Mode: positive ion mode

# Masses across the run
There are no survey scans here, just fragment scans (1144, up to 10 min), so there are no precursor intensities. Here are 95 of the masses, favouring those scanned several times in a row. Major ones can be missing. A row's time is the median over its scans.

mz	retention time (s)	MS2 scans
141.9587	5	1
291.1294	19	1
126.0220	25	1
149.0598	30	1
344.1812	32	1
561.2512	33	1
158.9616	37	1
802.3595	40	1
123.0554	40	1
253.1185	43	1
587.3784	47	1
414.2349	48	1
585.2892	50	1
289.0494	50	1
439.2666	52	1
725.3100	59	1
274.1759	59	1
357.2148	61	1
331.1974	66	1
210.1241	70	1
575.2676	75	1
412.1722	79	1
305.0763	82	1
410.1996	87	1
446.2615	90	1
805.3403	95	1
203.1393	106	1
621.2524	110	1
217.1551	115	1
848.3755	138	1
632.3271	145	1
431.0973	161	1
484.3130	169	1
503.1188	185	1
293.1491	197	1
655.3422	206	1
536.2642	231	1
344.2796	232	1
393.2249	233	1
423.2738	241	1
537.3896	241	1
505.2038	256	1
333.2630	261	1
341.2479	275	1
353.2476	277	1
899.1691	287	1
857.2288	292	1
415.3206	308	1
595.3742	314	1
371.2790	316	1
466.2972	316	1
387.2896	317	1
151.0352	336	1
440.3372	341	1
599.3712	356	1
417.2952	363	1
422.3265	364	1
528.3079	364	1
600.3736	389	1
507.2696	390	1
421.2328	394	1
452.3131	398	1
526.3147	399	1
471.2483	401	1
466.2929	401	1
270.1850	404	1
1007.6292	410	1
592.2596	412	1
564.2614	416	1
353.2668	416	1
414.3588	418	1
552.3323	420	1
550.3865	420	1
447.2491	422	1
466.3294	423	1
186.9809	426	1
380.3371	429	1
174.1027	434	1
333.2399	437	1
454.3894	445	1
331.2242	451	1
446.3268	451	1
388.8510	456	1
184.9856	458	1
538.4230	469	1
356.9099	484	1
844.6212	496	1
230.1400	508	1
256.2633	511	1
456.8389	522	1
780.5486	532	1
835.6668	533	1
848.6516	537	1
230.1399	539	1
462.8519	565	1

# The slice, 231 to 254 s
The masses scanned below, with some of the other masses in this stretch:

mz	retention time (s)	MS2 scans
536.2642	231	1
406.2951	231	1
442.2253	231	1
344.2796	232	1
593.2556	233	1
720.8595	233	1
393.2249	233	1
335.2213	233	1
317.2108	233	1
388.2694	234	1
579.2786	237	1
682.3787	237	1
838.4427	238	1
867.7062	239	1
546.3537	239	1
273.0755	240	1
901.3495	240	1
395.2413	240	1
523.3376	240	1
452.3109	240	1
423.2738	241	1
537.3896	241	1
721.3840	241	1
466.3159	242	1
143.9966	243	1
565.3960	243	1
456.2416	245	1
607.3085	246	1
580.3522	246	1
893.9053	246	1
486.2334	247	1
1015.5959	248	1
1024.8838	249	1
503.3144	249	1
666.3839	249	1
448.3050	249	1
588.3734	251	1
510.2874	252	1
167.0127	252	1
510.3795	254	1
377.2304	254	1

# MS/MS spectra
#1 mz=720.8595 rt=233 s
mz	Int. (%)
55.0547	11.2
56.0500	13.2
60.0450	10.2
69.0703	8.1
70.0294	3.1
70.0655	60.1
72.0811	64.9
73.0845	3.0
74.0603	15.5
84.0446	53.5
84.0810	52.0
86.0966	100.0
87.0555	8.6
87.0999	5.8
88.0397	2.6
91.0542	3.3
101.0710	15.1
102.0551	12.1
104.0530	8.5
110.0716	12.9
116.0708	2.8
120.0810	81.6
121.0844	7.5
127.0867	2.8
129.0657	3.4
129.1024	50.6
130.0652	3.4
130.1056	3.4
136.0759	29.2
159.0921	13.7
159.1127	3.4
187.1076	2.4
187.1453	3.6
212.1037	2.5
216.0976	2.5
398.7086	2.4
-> By mass alone: 159.0921 C10H11N2+, 136.0759 C8H10NO+, 129.1024 C6H13N2O+, 120.0810 C8H10N+, 102.0551 C4H8NO2+, 101.0710 C4H9N2O+, 87.0555 C3H7N2O+, 86.0966 C5H12N+, 84.0810 C5H10N+, 84.0446 C4H6NO+, 74.0603 C3H8NO+, 72.0811 C4H10N+, 70.0655 C4H8N+, 69.0703 C5H9+, 60.0450 C2H6NO+, 56.0500 C3H6N+, 55.0547 C4H7+.

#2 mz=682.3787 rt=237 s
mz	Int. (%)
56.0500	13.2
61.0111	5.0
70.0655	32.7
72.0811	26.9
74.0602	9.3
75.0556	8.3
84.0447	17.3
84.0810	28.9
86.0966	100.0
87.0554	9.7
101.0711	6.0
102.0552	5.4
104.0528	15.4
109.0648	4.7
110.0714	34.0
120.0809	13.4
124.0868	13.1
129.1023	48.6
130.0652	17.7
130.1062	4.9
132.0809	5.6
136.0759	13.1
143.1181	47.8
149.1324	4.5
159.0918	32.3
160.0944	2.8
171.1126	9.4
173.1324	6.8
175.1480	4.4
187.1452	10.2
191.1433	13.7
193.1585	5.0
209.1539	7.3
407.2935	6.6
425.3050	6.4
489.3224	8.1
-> By mass alone: 173.1324 C13H17+, 159.0918 C10H11N2+, 143.1181 C7H15N2O+, 136.0759 C8H10NO+, 132.0809 C9H10N+, 130.0652 C9H8N+, 129.1023 C6H13N2O+, 124.0868 C6H10N3+, 120.0809 C8H10N+, 110.0714 C5H8N3+, 102.0552 C4H8NO2+, 101.0711 C4H9N2O+, 87.0554 C3H7N2O+, 86.0966 C5H12N+, 84.0810 C5H10N+, 84.0447 C4H6NO+, 75.0556 C2H7N2O+, 74.0602 C3H8NO+, 72.0811 C4H10N+, 70.0655 C4H8N+, 56.0500 C3H6N+.

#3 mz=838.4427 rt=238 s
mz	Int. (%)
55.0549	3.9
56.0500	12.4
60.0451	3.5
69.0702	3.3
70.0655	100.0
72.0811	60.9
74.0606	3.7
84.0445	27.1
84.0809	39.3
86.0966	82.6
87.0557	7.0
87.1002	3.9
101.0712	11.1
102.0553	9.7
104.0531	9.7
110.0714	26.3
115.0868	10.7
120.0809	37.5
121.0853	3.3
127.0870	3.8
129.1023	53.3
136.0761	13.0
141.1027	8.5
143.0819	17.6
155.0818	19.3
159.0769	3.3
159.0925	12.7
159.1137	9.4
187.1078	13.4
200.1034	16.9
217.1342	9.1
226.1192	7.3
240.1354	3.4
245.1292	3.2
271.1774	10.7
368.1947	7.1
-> By mass alone: 159.0925 C10H11N2+, 155.0818 C7H11N2O2+, 143.0819 C6H11N2O2+, 141.1027 C7H13N2O+, 136.0761 C8H10NO+, 129.1023 C6H13N2O+, 120.0809 C8H10N+, 115.0868 C5H11N2O+, 110.0714 C5H8N3+, 102.0553 C4H8NO2+, 101.0712 C4H9N2O+, 87.0557 C3H7N2O+, 86.0966 C5H12N+, 84.0809 C5H10N+, 84.0445 C4H6NO+, 72.0811 C4H10N+, 70.0655 C4H8N+, 56.0500 C3H6N+.

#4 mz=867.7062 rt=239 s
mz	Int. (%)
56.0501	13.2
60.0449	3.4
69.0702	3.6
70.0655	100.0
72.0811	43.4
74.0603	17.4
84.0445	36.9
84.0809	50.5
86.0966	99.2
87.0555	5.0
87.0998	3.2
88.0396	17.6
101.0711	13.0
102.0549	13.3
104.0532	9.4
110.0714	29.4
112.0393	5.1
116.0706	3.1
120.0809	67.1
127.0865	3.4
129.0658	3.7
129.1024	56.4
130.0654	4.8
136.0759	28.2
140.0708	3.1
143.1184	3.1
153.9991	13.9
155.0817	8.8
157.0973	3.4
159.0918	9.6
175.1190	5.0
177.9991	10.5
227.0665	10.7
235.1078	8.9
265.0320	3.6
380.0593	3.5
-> By mass alone: 159.0918 C10H11N2+, 155.0817 C7H11N2O2+, 136.0759 C8H10NO+, 129.1024 C6H13N2O+, 120.0809 C8H10N+, 112.0393 C5H6NO2+, 110.0714 C5H8N3+, 102.0549 C4H8NO2+, 101.0711 C4H9N2O+, 88.0396 C3H6NO2+, 87.0555 C3H7N2O+, 86.0966 C5H12N+, 84.0809 C5H10N+, 84.0445 C4H6NO+, 74.0603 C3H8NO+, 72.0811 C4H10N+, 70.0655 C4H8N+, 56.0501 C3H6N+.

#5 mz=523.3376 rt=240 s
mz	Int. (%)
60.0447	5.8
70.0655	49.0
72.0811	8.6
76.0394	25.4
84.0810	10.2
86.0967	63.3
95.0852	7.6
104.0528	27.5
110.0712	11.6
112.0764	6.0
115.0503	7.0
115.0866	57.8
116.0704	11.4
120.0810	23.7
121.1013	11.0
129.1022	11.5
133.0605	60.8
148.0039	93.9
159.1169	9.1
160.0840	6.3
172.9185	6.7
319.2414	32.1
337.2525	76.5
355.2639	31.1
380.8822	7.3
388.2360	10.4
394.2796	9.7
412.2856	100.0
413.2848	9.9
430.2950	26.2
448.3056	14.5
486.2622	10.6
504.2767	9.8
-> Ion C28H47N2O7+, likely [M+H]+ of C28H46N2O7; structure open. Class: Steroids and steroid derivatives.
Peak assignments: 60.0447 = C2H6NO+; 70.0655 = C4H8N+; 72.0811 = C4H10N+; 76.0394 = C2H6NO2+; 84.0810 = C5H10N+; 86.0967 = C5H12N+; 95.0852 = C7H11+; 112.0764 = C6H10NO+; 115.0503 = C4H7N2O2+; 115.0866 = C5H11N2O+; 116.0704 = C5H10NO2+; 120.0810 = C8H10N+; 121.1013 = C9H13+; 129.1022 = C6H13N2O+; 133.0605 = C4H9N2O3+; 159.1169 = C12H15+; 355.2639 = C24H35O2+ (loss of C4H12N2O5); 388.2360 = C22H32N2O4+•; 394.2796 = C19H40NO7+ (loss of C9H7N); 412.2856 = C26H38NO3+; 430.2950 = C26H40NO4+ (loss of C2H7NO3); 448.3056 = C26H42NO5+ (loss of C2H5NO2)
Structure candidates for C28H46N2O7 [M+H]+, most likely first: 16% CC(CCC(=O)NCC(=O)NCC(=O)O)C1CCC2C3C(O)C(O)C4CC(O)CCC4(C)C3CCC12C (in silico); 5% CC(CCC(=O)NCC(=O)O)C1CCC2C3C(O)CC4CC(O)CCC4(C)C3CC(NCC(=O)O)C12C; 79% not listed

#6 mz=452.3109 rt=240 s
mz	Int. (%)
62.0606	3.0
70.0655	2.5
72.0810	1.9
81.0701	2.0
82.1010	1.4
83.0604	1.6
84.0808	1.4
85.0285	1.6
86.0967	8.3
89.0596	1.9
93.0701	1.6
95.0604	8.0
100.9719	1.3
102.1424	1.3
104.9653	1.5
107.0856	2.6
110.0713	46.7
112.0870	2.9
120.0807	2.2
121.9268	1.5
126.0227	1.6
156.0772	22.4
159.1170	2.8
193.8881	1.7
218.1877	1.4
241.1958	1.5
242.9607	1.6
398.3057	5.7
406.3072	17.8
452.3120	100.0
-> Best ion formula, uncertain: C24H42N3O5+.
Peak assignments: 62.0606 = C2H8NO+; 70.0655 = C4H8N+; 72.0810 = C4H10N+; 81.0701 = C6H9+; 86.0967 = C5H12N+; 95.0604 = C5H7N2+; 107.0856 = C8H11+; 110.0713 = C5H8N3+; 112.0870 = C5H10N3+; 120.0807 = C8H10N+; 156.0772 = C6H10N3O2+; 159.1170 = C12H15+; 406.3072 = C23H40N3O3+ (loss of CH2O2); 452.3120 = C24H42N3O5+ precursor
Structure candidates for C24H41N3O5 [M+H]+, most likely first: 21% O=C(O)CCCCCCCCCCCCCCCCC(=O)NC(Cc1cnc[nH]1)C(=O)O (in silico); 79% not listed

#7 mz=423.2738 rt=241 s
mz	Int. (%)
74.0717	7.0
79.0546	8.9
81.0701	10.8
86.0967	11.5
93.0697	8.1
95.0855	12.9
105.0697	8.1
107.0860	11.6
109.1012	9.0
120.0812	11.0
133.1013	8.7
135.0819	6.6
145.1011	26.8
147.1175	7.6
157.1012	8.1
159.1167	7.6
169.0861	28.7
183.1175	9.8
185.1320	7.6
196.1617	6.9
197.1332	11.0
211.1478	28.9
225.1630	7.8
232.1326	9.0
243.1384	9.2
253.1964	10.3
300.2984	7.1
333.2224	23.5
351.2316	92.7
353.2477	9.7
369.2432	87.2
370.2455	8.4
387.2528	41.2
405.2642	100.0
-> Precursor loses H2O to 405.2642, 2 H2O to 387.2528, 3 H2O to 369.2432. By mass alone: 159.1167 C12H15+, 157.1012 C12H13+, 147.1175 C11H15+, 145.1011 C11H13+, 133.1013 C10H13+, 120.0812 C8H10N+, 109.1012 C8H13+, 107.0860 C8H11+, 105.0697 C8H9+, 95.0855 C7H11+, 93.0697 C7H9+, 86.0967 C5H12N+, 81.0701 C6H9+, 79.0546 C6H7+, 74.0717 C2H8N3+.

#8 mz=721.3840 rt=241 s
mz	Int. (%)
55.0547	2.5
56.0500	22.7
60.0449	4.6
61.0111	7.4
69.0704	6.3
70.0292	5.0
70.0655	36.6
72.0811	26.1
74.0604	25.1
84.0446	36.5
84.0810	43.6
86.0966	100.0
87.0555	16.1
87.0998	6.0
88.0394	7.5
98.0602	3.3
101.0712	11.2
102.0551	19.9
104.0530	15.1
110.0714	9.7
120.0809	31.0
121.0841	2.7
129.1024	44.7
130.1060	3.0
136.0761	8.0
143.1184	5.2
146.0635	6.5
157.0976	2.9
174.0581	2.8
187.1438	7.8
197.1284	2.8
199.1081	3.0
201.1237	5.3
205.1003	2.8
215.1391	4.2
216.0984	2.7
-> By mass alone: 143.1184 C7H15N2O+, 136.0761 C8H10NO+, 129.1024 C6H13N2O+, 120.0809 C8H10N+, 110.0714 C5H8N3+, 102.0551 C4H8NO2+, 101.0712 C4H9N2O+, 88.0394 C3H6NO2+, 87.0555 C3H7N2O+, 86.0966 C5H12N+, 84.0810 C5H10N+, 84.0446 C4H6NO+, 74.0604 C3H8NO+, 72.0811 C4H10N+, 70.0655 C4H8N+, 69.0704 C5H9+, 56.0500 C3H6N+.

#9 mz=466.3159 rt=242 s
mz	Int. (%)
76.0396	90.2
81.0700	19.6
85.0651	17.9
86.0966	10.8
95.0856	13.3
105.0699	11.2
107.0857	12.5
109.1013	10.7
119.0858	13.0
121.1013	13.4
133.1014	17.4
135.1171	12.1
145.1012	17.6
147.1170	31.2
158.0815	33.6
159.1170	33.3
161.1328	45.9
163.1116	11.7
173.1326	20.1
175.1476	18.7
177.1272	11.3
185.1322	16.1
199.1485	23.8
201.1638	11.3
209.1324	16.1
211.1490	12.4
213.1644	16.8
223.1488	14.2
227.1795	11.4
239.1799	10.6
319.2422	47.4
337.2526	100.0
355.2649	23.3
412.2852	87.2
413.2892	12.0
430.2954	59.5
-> [M+H]+ of C26H43NO6; best candidate, uncertain: glycohyocholic acid, CC(CCC(=O)NCC(=O)O)C1CCC2C3C(O)C(O)C4CC(O)CCC4(C)C3CCC12C.
Peak assignments: 76.0396 = C2H6NO2+; 81.0700 = C6H9+; 85.0651 = C5H9O+; 86.0966 = C5H12N+; 95.0856 = C7H11+; 105.0699 = C8H9+; 107.0857 = C8H11+; 109.1013 = C8H13+; 119.0858 = C9H11+; 121.1013 = C9H13+; 133.1014 = C10H13+; 135.1171 = C10H15+; 145.1012 = C11H13+; 147.1170 = C11H15+; 158.0815 = C7H12NO3+; 159.1170 = C12H15+; 161.1328 = C12H17+; 163.1116 = C11H15O+; 173.1326 = C13H17+; 175.1476 = C13H19+; 177.1272 = C12H17O+; 185.1322 = C14H17+; 199.1485 = C15H19+; 201.1638 = C15H21+; 209.1324 = C16H17+; 211.1490 = C16H19+; 213.1644 = C16H21+; 223.1488 = C17H19+; 227.1795 = C17H23+; 239.1799 = C18H23+; 319.2422 = C24H31+; 337.2526 = C24H33O+; 355.2649 = C24H35O2+; 412.2852 = C26H38NO3+ (loss of 3 H2O); 430.2954 = C26H40NO4+ (loss of 2 H2O)
Structure candidates for C26H43NO6 [M+H]+, most likely first: 68% glycohyocholic acid, CC(CCC(=O)NCC(=O)O)C1CCC2C3C(O)C(O)C4CC(O)CCC4(C)C3CCC12C; 32% not listed

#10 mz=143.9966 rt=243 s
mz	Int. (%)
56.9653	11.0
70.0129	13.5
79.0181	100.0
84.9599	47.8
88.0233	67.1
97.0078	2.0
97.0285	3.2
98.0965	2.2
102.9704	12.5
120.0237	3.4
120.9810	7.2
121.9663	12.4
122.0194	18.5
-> Likely inorganic or metal-containing ion. This scan alone may not settle the call.

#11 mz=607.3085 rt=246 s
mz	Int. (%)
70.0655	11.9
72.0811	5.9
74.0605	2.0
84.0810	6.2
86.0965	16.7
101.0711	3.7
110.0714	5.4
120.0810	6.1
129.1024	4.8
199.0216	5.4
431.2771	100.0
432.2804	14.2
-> Precursor loses C6H8O6 to 431.2771. By mass alone: 120.0810 C8H10N+, 110.0714 C5H8N3+, 86.0965 C5H12N+, 84.0810 C5H10N+, 72.0811 C4H10N+, 70.0655 C4H8N+. Tentative formulas, best first: C28H43N6O9+, score 0.08.

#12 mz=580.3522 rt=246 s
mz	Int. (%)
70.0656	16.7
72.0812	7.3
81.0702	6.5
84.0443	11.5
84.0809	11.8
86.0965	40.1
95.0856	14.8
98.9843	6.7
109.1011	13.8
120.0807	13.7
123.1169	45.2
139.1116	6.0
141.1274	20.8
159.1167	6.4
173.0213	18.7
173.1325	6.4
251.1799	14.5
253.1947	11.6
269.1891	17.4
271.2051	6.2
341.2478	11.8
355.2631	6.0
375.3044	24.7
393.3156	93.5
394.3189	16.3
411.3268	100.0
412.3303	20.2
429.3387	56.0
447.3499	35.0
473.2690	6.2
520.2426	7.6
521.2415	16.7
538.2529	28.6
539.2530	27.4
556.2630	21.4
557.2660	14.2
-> By mass alone: 173.1325 C13H17+, 159.1167 C12H15+, 141.1274 C9H17O+, 123.1169 C9H15+, 120.0807 C8H10N+, 109.1011 C8H13+, 95.0856 C7H11+, 86.0965 C5H12N+, 84.0809 C5H10N+, 84.0443 C4H6NO+, 81.0702 C6H9+, 72.0812 C4H10N+, 70.0656 C4H8N+.

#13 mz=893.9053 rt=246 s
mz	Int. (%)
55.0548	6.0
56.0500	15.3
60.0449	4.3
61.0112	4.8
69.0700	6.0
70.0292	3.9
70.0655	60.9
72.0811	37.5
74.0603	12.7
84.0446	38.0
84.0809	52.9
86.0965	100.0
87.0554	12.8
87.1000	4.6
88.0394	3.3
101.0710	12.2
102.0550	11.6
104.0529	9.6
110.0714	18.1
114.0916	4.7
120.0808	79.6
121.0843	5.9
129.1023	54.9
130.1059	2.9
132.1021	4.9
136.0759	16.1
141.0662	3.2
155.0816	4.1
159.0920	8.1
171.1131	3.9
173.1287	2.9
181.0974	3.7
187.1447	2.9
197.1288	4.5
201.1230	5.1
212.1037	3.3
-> By mass alone: 159.0920 C10H11N2+, 136.0759 C8H10NO+, 129.1023 C6H13N2O+, 120.0808 C8H10N+, 110.0714 C5H8N3+, 102.0550 C4H8NO2+, 101.0710 C4H9N2O+, 87.0554 C3H7N2O+, 86.0965 C5H12N+, 84.0809 C5H10N+, 84.0446 C4H6NO+, 74.0603 C3H8NO+, 72.0811 C4H10N+, 70.0655 C4H8N+, 69.0700 C5H9+, 56.0500 C3H6N+, 55.0548 C4H7+.

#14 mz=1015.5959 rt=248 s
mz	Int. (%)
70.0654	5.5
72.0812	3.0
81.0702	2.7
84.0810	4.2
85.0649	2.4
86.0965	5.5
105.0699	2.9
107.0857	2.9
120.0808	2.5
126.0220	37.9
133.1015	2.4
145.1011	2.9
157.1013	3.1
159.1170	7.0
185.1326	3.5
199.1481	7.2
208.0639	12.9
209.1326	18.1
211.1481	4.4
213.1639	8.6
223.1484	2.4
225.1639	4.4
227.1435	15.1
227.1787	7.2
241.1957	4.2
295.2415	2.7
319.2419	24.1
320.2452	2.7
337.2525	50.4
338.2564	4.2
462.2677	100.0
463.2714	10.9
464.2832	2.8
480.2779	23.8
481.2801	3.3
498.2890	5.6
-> By mass alone: 159.1170 C12H15+, 86.0965 C5H12N+, 70.0654 C4H8N+.

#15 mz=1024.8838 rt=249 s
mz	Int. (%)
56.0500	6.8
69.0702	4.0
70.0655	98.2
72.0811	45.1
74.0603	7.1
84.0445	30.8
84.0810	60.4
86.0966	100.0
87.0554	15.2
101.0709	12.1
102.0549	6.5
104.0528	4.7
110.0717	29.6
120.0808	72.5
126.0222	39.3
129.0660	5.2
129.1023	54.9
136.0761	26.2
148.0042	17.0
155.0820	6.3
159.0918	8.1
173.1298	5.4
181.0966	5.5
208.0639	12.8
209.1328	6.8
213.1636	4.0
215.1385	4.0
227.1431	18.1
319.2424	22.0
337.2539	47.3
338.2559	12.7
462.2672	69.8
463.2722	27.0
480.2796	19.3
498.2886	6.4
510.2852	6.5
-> By mass alone: 159.0918 C10H11N2+, 155.0820 C7H11N2O2+, 136.0761 C8H10NO+, 129.1023 C6H13N2O+, 129.0660 C5H9N2O2+, 120.0808 C8H10N+, 102.0549 C4H8NO2+, 101.0709 C4H9N2O+, 87.0554 C3H7N2O+, 86.0966 C5H12N+, 84.0810 C5H10N+, 84.0445 C4H6NO+, 74.0603 C3H8NO+, 72.0811 C4H10N+, 70.0655 C4H8N+, 56.0500 C3H6N+.

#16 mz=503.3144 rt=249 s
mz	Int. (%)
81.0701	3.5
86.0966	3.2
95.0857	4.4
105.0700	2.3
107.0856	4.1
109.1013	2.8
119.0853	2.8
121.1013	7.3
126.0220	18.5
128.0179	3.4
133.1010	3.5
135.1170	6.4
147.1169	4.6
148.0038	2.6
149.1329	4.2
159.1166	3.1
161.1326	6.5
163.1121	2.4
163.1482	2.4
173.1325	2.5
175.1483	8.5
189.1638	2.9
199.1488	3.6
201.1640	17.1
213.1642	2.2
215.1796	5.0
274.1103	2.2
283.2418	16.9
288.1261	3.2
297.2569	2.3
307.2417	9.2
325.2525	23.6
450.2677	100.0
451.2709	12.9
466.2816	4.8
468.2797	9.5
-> [M+NH4]+ of C25H43NO6S; best candidate, uncertain: CC(CC(=O)NCCS(=O)(=O)O)C1CCC2C3C(O)CC4CC(O)CCC4(C)C3CCC12C. Class: Steroids and steroid derivatives.
Peak assignments: 95.0857 = C7H11+; 107.0856 = C8H11+; 121.1013 = C9H13+; 126.0220 = C2H8NO3S+; 135.1170 = C10H15+; 147.1169 = C11H15+; 149.1329 = C11H17+; 161.1326 = C12H17+; 175.1483 = C13H19+; 201.1640 = C15H21+; 215.1796 = C16H23+; 325.2525 = C23H33O+; 450.2677 = C25H40NO4S+ (loss of 2 H2O + NH3); 468.2797 = C25H42NO5S+ (loss of H2O + NH3)
Structure candidates for C25H43NO6S [M+NH4]+, most likely first: 60% CC(CC(=O)NCCS(=O)(=O)O)C1CCC2C3C(O)CC4CC(O)CCC4(C)C3CCC12C; 8% CC(CC(=O)NCCS(=O)(=O)O)C1CCC2C1C(C)CC1C2C(O)CC2CC(O)CCC21C; 32% not listed

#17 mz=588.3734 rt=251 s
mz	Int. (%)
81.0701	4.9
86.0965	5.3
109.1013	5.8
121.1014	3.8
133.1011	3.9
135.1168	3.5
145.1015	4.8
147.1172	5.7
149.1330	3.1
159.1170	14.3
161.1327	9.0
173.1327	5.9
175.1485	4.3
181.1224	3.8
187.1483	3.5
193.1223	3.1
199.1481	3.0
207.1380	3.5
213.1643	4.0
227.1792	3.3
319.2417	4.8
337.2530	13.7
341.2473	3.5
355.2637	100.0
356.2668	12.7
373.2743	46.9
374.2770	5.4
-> Ion C30H54NO10+, likely [M+NH4]+ of C30H50O10; structure open. Some main peaks are unassigned, so the spectrum may be mixed.

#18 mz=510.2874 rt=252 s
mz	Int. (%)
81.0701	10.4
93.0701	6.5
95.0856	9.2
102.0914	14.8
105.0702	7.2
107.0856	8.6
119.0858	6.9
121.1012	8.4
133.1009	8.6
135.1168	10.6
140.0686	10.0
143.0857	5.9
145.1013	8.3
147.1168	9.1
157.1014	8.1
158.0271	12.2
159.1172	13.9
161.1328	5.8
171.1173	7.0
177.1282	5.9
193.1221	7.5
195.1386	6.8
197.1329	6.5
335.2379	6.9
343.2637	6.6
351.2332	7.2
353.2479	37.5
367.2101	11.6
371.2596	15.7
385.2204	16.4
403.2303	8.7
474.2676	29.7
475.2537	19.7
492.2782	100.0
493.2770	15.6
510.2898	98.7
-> Best ion formula, uncertain: C27H44NO6S+. This scan alone may not settle the call.
Peak assignments: 81.0701 = C6H9+; 93.0701 = C7H9+; 95.0856 = C7H11+; 102.0914 = C5H12NO+; 105.0702 = C8H9+; 107.0856 = C8H11+; 119.0858 = C9H11+; 121.1012 = C9H13+; 133.1009 = C10H13+; 135.1168 = C10H15+; 143.0857 = C11H11+; 145.1013 = C11H13+; 147.1168 = C11H15+; 157.1014 = C12H13+; 158.0271 = C6H8NO2S+; 159.1172 = C12H15+; 161.1328 = C12H17+; 171.1173 = C13H15+; 177.1282 = C12H17O+; 193.1221 = C12H17O2+; 195.1386 = C12H19O2+; 197.1329 = C15H17+; 335.2379 = C24H31O+; 343.2637 = C23H35O2+ (loss of C4H9NO4S); 351.2332 = C24H31O2+; 353.2479 = C24H33O2+; 371.2596 = C24H35O3+ (loss of C3H9NO3S); 385.2204 = C24H33O2S+; 403.2303 = C24H35O3S+ (loss of C3H9NO3); 474.2676 = C27H40NO4S+ (loss of 2 H2O); 475.2537 = C27H39O5S+ (loss of H2O + NH3); 492.2782 = C27H42NO5S+ (loss of H2O); 510.2898 = C27H44NO6S+ precursor

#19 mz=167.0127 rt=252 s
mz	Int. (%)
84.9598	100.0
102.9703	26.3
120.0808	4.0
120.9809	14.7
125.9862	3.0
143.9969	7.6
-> Likely inorganic or metal-containing ion.

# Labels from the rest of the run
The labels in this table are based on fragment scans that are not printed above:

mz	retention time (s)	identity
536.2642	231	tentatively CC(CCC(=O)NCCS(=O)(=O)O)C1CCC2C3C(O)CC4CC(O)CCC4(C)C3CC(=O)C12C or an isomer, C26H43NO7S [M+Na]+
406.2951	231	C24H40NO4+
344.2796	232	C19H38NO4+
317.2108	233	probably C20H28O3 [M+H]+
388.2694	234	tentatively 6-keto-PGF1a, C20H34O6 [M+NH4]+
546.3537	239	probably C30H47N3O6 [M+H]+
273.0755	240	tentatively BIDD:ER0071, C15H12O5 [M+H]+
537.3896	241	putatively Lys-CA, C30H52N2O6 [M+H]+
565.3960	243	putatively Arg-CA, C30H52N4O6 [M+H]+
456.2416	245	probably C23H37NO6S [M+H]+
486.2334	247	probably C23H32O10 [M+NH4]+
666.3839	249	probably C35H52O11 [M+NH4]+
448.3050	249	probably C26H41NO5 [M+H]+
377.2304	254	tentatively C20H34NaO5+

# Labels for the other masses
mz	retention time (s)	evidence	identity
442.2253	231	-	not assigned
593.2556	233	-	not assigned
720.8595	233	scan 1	not assigned
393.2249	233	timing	probably [M+Na]+ of the molecule that gives 388.2694 (tentatively 6-keto-PGF1a)
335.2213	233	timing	probably [M+H-2H2O]+ of the molecule that gives 388.2694 (tentatively 6-keto-PGF1a)
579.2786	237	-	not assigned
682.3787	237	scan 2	not assigned
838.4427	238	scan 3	not assigned
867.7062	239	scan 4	not assigned
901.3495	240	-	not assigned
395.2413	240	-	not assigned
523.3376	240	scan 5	probably C28H46N2O7 [M+H]+
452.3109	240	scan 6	tentatively C24H42N3O5+
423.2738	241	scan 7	not assigned
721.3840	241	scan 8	not assigned
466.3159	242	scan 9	tentatively glycohyocholic acid, C26H43NO6 [M+H]+
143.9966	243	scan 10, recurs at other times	probably an inorganic or metal-containing ion (perhaps background, or a peak's tail)
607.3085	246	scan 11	not assigned
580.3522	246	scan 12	not assigned
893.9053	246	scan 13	not assigned
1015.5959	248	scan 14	not assigned
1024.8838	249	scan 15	not assigned
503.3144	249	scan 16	tentatively CC(CC(=O)NCCS(=O)(=O)O)C1CCC2C3C(O)CC4CC(O)CCC4(C)C3CCC12C, C25H43NO6S [M+NH4]+
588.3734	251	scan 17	probably C30H50O10 [M+NH4]+ (the spectrum may be mixed)
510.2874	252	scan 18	tentatively C27H44NO6S+
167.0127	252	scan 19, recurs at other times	probably an inorganic or metal-containing ion (perhaps background, or a peak's tail)
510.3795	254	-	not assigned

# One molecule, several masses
- At 234 s, 3 masses probably come from one molecule, tentatively 6-keto-PGF1a (C20H34O6): 388.2694 [M+NH4]+, 393.2249 [M+Na]+ and 335.2213 [M+H-2H2O]+.